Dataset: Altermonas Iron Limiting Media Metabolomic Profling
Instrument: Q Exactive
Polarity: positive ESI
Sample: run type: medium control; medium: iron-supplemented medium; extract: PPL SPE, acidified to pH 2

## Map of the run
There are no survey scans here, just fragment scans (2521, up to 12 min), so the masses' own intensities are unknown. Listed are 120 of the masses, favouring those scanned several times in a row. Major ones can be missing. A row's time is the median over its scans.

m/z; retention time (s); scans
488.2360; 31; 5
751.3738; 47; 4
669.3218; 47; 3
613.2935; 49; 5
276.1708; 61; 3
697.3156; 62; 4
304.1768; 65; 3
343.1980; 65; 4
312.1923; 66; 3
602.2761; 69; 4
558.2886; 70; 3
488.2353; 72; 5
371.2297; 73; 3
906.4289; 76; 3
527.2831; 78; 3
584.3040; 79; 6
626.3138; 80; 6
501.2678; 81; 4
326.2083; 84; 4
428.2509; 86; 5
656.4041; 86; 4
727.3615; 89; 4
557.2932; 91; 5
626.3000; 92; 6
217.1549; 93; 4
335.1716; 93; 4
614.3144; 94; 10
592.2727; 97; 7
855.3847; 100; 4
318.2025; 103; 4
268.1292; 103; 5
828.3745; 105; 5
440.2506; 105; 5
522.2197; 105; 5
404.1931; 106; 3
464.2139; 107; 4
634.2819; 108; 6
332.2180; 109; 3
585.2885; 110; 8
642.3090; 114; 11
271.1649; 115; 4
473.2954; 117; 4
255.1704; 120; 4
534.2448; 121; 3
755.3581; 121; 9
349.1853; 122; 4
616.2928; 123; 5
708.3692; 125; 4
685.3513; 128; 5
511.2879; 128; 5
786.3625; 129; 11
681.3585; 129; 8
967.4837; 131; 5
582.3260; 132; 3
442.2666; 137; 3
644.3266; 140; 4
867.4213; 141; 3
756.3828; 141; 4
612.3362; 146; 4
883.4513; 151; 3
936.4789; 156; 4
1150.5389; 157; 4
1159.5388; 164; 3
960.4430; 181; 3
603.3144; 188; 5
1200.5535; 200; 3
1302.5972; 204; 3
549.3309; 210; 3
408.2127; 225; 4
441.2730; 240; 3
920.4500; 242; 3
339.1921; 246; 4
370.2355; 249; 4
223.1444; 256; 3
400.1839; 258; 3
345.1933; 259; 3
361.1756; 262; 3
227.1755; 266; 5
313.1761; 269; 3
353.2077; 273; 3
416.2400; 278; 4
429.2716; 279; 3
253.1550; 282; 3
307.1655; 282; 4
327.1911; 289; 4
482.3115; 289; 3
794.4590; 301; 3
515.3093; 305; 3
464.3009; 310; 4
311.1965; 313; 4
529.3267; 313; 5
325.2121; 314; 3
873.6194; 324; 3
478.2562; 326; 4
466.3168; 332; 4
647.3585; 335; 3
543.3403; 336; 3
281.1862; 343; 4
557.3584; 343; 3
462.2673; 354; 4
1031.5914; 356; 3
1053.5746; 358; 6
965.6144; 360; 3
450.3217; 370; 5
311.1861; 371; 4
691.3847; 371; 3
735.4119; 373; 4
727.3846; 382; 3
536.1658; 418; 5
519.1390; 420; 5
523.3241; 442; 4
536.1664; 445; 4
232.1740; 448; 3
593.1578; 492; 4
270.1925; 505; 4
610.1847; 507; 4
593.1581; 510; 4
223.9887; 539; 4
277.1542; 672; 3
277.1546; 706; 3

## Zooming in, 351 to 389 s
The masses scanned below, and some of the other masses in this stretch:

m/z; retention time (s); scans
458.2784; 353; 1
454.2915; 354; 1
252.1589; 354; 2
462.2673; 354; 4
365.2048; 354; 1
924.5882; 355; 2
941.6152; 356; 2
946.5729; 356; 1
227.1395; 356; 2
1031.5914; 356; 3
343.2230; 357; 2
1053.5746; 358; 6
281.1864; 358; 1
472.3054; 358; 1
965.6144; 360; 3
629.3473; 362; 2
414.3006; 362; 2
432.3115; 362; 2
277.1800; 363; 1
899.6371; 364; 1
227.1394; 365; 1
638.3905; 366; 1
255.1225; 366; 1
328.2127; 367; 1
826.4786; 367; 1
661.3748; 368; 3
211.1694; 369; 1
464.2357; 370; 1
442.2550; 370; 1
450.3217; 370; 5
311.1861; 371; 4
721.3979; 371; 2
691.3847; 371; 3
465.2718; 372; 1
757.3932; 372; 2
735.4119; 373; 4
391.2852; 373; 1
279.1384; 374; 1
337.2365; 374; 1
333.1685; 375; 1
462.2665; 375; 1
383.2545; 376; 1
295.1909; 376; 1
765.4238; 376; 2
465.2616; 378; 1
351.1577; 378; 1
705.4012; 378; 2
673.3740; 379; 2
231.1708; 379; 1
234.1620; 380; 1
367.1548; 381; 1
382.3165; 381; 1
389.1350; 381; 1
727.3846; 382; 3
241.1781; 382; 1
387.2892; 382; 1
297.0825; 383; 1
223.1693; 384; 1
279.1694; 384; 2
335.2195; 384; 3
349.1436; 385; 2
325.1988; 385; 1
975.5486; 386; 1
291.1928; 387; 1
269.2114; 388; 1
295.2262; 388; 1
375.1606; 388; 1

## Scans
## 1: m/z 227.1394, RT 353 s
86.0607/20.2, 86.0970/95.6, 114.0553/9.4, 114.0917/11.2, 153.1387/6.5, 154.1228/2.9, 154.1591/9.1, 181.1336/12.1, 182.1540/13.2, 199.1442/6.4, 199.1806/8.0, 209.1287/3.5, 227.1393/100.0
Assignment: Ion formula C11H19N2O3+; adduct and structure open.

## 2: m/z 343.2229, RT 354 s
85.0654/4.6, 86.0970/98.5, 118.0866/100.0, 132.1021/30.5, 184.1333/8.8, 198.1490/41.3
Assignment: Assigned product ions: 118.0866 C5H12NO2+, 86.0970 C5H12N+. Likely formula C17H30N2O5 ([M+H]+, ion C17H31N2O5+).
Possible structures for C17H30N2O5 [M+H]+ (probability): CC(C)CC(=O)C(=O)NC(CC(C)C)C(=O)NC(C(=O)O)C(C)C (in silico) (7%); CCC(C)C(=O)C(=O)NC(CC(C)C)C(=O)NC(C(=O)O)C(C)C (in silico) (3%); something else (90%)

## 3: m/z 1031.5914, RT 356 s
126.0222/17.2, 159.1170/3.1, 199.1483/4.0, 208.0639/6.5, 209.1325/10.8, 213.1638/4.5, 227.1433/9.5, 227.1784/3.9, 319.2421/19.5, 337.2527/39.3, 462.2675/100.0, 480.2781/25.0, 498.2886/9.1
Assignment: Assigned ions: 480.2781 C26H42NO5S+, 462.2675 C26H40NO4S+, 227.1433 C16H19O+, 126.0222 C2H8NO3S+. Ion formula C52H91N2O14S2+; adduct and structure open.

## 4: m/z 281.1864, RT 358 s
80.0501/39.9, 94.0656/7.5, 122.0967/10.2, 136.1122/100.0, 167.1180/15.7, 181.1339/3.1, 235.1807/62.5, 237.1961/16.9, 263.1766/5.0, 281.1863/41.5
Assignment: Fragments: 235.1807 C14H23N2O+, 136.1122 C9H14N+, 80.0501 C5H6N+. Ion formula C15H25N2O3+; adduct and structure open.

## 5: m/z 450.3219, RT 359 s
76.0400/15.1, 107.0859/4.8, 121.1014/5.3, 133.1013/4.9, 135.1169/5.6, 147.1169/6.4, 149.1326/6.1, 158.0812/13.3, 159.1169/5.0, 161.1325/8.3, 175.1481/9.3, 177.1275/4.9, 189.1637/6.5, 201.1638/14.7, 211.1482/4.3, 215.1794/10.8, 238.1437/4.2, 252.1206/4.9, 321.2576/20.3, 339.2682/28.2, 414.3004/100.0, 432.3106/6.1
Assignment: Losses: H4O2 (two waters) to 414.3004. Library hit: Glycoursodeoxycholic acid; C26H43NO5; [M+H]+; CC(CCC(=O)NCC(=O)O)C1CCC2C3C(O)CC4CC(O)CCC4(C)C3CCC12C. The isomer glycodeoxycholic acid (CC(CCC(=O)NCC(=O)O)C1CCC2C3CCC4CC(O)CCC4(C)C3CC(O)C12C) fits about as well.

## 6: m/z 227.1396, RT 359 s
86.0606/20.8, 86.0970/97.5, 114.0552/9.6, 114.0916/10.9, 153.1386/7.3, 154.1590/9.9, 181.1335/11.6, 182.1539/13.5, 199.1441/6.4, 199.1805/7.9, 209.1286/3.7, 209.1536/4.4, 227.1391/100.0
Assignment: Ion formula C11H19N2O3+; adduct and structure open. Class: Carboxylic acids and derivatives.

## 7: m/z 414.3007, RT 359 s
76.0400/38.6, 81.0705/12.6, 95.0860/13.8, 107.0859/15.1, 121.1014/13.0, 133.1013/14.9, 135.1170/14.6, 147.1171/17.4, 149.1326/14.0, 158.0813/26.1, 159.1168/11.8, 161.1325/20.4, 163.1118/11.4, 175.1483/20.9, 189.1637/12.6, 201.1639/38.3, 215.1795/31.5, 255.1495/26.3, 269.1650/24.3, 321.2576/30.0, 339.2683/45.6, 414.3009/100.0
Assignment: Fragments: 339.2683 C24H35O+, 201.1639 C15H21+, 76.0400 C2H6NO2+. Ion formula C26H40NO3+; adduct and structure open.

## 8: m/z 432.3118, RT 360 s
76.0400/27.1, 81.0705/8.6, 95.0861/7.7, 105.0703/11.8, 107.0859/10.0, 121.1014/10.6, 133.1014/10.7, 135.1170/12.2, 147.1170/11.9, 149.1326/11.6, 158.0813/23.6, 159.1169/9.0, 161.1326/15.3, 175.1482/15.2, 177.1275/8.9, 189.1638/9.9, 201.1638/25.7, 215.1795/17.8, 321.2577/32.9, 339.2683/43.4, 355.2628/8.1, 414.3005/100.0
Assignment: Fragments: 414.3005 C26H40NO3+, 339.2683 C24H35O+, 321.2577 C24H33+. Ion formula C26H42NO4+; adduct and structure open. Class: Steroids and steroid derivatives.

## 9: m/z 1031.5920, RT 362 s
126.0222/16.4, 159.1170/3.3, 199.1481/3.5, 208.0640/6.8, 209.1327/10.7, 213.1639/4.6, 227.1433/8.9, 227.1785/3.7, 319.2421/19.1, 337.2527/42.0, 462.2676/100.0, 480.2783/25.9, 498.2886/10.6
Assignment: Assigned product ions: 480.2783 C26H42NO5S+, 462.2676 C26H40NO4S+. Ion formula C52H91N2O14S2+; adduct and structure open. Class: Steroids and steroid derivatives.

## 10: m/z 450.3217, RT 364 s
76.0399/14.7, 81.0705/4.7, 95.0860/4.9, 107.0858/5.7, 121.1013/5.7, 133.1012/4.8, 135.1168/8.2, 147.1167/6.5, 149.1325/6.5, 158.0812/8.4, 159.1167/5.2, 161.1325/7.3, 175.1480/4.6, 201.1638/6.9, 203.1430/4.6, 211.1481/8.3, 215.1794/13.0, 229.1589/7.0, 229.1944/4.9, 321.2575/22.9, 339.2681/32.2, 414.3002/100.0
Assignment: Fragment formulas: 414.3002 C26H40NO3+, 339.2681 C24H35O+, 321.2575 C24H33+. [M+H]+ of C26H43NO5: Glycoursodeoxycholic acid, CC(CCC(=O)NCC(=O)O)C1CCC2C3C(O)CC4CC(O)CCC4(C)C3CCC12C, or an isomer much like it.

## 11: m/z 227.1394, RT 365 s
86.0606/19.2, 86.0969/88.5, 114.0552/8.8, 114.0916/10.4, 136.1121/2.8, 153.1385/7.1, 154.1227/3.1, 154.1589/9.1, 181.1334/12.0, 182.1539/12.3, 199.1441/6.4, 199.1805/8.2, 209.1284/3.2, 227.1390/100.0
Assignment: Assigned product ions: 181.1334 C10H17N2O+, 114.0916 C6H12NO+, 86.0969 C5H12N+, 86.0606 C4H8NO+. Ion formula C11H19N2O3+; adduct and structure open.

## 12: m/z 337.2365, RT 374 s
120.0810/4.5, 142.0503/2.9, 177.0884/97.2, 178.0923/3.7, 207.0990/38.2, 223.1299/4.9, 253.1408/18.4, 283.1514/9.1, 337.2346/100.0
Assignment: Assigned product ions: 253.1408 C12H22NaO4+, 223.1299 C11H20NaO3+, 207.0990 C10H16NaO3+, 177.0884 C9H14NaO2+. Tentative composition C18H34NaO4+.

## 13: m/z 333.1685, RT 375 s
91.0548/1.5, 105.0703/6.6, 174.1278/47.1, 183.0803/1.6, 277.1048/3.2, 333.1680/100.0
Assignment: Tentative composition C17H26NaO5+. Another ion of the same compound would help confirm this.

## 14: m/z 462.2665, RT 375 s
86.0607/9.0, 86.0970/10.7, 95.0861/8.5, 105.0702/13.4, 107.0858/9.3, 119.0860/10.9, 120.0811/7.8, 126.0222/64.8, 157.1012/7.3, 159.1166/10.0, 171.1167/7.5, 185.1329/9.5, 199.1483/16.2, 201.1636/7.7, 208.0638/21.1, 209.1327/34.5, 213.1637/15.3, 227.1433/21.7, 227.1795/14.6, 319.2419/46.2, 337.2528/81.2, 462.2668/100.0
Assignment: Tentative composition C26H40NO4S+.

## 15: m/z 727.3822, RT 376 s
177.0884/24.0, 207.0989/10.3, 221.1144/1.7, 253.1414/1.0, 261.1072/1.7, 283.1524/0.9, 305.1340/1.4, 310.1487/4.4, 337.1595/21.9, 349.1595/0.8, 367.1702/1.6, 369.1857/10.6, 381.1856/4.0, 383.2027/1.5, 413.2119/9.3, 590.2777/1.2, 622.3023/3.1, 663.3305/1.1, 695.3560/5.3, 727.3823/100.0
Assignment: Fragment formulas: 695.3560 C26H48N12NaO9+, 622.3023 C23H41N11NaO8+. Tentative composition C27H52N12NaO10+.
Possible structures for C27H52N12O10 [M+Na]+ (probability): COCN(COC)c1nc(N(COC)COC)nc(N(COC)CN(COC)c2nc(N(COC)COC)nc(N(COC)COC)n2)n1 (46%); something else (54%)

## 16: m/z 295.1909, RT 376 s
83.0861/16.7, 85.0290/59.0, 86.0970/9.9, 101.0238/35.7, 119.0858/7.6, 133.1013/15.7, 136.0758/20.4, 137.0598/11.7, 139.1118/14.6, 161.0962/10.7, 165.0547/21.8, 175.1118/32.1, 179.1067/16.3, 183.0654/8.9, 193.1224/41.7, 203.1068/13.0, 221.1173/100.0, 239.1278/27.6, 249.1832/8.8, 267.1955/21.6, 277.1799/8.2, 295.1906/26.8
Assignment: Fragment formulas: 239.1278 C13H19O4+, 221.1173 C13H17O3+, 193.1224 C12H17O2+, 175.1118 C12H15O+, 101.0238 C4H5O3+, 85.0290 C4H5O2+. Likely formula C17H26O4 ([M+H]+, ion C17H27O4+).

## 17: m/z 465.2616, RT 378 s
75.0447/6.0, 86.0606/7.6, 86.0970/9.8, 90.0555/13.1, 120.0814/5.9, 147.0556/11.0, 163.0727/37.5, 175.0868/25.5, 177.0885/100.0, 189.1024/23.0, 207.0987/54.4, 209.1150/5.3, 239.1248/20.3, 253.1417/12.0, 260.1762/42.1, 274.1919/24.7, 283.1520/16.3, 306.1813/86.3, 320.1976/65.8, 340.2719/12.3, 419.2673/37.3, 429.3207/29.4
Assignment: Tentative composition C22H42O8P+. This scan alone may not settle the call.

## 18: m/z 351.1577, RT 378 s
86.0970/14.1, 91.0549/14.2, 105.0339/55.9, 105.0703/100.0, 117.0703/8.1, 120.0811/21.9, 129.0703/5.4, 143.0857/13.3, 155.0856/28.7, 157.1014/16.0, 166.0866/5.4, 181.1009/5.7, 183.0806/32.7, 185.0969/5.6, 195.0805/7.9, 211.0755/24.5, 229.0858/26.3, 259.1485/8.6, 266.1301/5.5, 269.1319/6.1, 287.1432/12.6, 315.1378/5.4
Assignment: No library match. Ranked ion formulas (unconfirmed): C14H27N2O6S+, score 0.29. Low-mass fragments fit 157.1014 C12H13+, 155.0856 C12H11+, 120.0811 C8H10N+, 105.0703 C8H9+, 91.0549 C7H7+. Commonly read as 120.0811 (phenylalanine immonium), though other structures fit.

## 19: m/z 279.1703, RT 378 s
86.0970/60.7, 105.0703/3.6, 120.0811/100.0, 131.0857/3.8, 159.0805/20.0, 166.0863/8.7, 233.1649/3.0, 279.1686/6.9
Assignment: Tentatively H-Phe-Leu-OH, CC(C)CC(NC(=O)C(N)Cc1ccccc1)C(=O)O or a related isomer (C15H22N2O3, [M+H]+).

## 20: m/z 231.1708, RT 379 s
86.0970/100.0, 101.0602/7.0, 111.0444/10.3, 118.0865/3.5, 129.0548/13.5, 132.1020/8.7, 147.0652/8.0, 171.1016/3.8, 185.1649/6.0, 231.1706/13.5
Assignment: Fragment formulas: 129.0548 C6H9O3+, 111.0444 C6H7O2+, 86.0970 C5H12N+. Tentatively H-Ile-Val-OH, CCC(C)C(N)C(=O)NC(C(=O)O)C(C)C or a related isomer (C11H22N2O3, [M+H]+).
Possible structures for C11H22N2O3 [M+H]+ (probability): H-Ile-Val-OH, CCC(C)C(N)C(=O)NC(C(=O)O)C(C)C (25%); Leucylvaline, CC(C)CC(N)C(=O)NC(C(=O)O)C(C)C (6%); something else (69%)

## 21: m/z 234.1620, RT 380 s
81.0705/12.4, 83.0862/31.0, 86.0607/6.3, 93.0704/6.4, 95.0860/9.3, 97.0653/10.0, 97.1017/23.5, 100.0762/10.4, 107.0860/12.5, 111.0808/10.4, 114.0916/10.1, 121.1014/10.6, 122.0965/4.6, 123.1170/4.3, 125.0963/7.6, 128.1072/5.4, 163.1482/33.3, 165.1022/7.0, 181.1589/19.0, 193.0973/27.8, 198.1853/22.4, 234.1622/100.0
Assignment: Assigned product ions: 198.1853 C12H24NO+, 121.1014 C9H13+, 107.0860 C8H11+, 97.1017 C7H13+, 83.0862 C6H11+, 81.0705 C6H9+. Tentative composition C12H25ClNO+.

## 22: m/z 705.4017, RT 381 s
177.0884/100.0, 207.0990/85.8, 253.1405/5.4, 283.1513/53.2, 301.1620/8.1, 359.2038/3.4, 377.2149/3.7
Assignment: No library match. Ranked ion formulas (unconfirmed): C33H62NaO14+, score 0.29.

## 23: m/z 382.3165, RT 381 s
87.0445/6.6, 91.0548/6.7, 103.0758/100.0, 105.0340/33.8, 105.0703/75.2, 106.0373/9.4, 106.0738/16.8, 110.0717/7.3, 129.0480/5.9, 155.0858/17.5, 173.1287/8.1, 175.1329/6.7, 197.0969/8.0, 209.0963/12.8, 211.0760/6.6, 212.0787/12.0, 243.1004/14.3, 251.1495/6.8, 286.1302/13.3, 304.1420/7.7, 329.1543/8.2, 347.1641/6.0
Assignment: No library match. No formula scored well. Low-mass fragments fit 173.1287 C8H17N2O2+, 155.0858 C12H11+, 105.0703 C8H9+, 103.0758 C5H11O2+, 91.0548 C7H7+.

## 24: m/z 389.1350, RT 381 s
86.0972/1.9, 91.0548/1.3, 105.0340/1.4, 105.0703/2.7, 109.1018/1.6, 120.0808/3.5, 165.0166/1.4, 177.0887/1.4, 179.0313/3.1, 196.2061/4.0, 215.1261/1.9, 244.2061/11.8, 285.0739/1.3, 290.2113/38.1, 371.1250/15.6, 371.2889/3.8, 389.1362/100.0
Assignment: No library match. No formula scored well. Precursor loses H2O to 371.1250. Low-mass fragments fit 120.0808 C8H10N+, 105.0703 C8H9+.

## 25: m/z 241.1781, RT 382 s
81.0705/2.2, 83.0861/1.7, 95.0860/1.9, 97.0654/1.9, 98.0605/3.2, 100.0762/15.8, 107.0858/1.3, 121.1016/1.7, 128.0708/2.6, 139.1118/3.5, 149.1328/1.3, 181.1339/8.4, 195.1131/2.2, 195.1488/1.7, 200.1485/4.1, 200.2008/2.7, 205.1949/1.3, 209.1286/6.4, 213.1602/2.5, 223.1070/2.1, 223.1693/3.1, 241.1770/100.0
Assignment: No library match. No formula scored well. Low-mass fragments fit 139.1118 C9H15O+.

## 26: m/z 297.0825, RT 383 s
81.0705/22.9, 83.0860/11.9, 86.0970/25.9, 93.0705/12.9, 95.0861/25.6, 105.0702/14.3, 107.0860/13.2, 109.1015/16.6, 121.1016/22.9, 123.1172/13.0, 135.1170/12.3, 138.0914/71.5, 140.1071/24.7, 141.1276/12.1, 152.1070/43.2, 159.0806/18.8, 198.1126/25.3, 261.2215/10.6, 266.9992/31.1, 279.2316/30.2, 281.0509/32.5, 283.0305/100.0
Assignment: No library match. No formula scored well. Low-mass fragments fit 95.0861 C7H11+, 93.0705 C7H9+, 86.0970 C5H12N+, 83.0860 C6H11+, 81.0705 C6H9+. Commonly read as 86.0970 (leucine or isoleucine immonium), though other structures fit.

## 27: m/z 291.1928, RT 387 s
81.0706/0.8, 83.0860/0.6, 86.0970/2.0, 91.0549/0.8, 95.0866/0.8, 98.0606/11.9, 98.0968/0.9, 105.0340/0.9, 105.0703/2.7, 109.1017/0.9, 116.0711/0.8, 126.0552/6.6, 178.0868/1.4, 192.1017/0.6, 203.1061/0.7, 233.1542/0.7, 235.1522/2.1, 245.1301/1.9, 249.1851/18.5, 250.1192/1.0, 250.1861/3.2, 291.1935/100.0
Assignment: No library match. No formula scored well. Low-mass fragments fit 98.0606 C5H8NO+, 86.0970 C5H12N+.

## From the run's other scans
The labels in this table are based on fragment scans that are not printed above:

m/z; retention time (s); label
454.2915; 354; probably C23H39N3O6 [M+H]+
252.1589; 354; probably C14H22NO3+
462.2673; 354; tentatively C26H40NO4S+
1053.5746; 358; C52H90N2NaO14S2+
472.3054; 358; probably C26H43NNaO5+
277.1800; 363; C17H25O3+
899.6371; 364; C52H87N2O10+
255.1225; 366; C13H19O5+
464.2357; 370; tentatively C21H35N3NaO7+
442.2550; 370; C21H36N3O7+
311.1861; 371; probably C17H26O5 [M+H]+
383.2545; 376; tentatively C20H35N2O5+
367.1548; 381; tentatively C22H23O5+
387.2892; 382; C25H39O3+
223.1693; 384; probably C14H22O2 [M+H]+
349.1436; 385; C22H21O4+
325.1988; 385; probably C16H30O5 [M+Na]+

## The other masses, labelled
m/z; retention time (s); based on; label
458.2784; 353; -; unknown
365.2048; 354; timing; probably [M+Na]+ of the molecule that gives 343.2230 (C17H30N2O5)
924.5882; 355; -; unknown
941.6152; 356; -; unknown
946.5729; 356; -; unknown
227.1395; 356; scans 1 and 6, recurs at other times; C11H19N2O3+ (perhaps background, or a peak's tail)
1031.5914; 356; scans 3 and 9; C52H91N2O14S2+
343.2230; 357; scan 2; probably C17H30N2O5 [M+H]+
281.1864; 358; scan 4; C15H25N2O3+
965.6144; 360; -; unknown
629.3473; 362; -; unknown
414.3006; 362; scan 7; C26H40NO3+
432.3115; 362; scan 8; C26H42NO4+
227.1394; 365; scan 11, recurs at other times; C11H19N2O3+ (perhaps background, or a peak's tail)
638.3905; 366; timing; probably [2M+NH4]+ of the molecule that gives 311.1861 (C17H26O5)
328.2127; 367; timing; probably [M+NH4]+ of the molecule that gives 311.1861 (C17H26O5)
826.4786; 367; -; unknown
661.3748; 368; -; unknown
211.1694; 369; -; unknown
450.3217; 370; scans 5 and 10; putatively Glycoursodeoxycholic acid or an isomer, C26H43NO5 [M+H]+
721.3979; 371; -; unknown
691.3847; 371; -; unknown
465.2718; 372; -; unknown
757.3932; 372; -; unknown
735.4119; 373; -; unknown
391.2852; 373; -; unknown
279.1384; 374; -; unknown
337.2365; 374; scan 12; tentatively C18H34NaO4+
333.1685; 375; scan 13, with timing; probably [M+Na]+ of the molecule that gives 311.1861 (C17H26O5)
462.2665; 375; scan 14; tentatively C26H40NO4S+
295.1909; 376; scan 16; probably C17H26O4 [M+H]+
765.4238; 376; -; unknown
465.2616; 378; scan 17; tentatively C22H42O8P+
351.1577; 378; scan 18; unknown
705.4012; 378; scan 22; unknown
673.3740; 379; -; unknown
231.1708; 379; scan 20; tentatively H-Ile-Val-OH or an isomer, C11H22N2O3 [M+H]+
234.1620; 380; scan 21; tentatively C12H25ClNO+
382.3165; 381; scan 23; unknown
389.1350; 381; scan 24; unknown
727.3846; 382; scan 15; tentatively C27H52N12NaO10+
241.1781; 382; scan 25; unknown
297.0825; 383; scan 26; unknown
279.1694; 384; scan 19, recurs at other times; tentatively H-Phe-Leu-OH or an isomer, C15H22N2O3 [M+H]+ (perhaps background, or a peak's tail)
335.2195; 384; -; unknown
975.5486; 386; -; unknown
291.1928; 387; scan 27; unknown
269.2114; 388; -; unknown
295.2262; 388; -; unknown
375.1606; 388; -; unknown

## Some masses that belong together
- At 357 s, 2 masses probably come from one molecule, C17H30N2O5: 343.2230 [M+H]+ and 365.2048 [M+Na]+.
- At 371 s, 4 masses probably come from one molecule, C17H26O5: 311.1861 [M+H]+, 333.1685 [M+Na]+, 328.2127 [M+NH4]+ and 638.3905 [2M+NH4]+.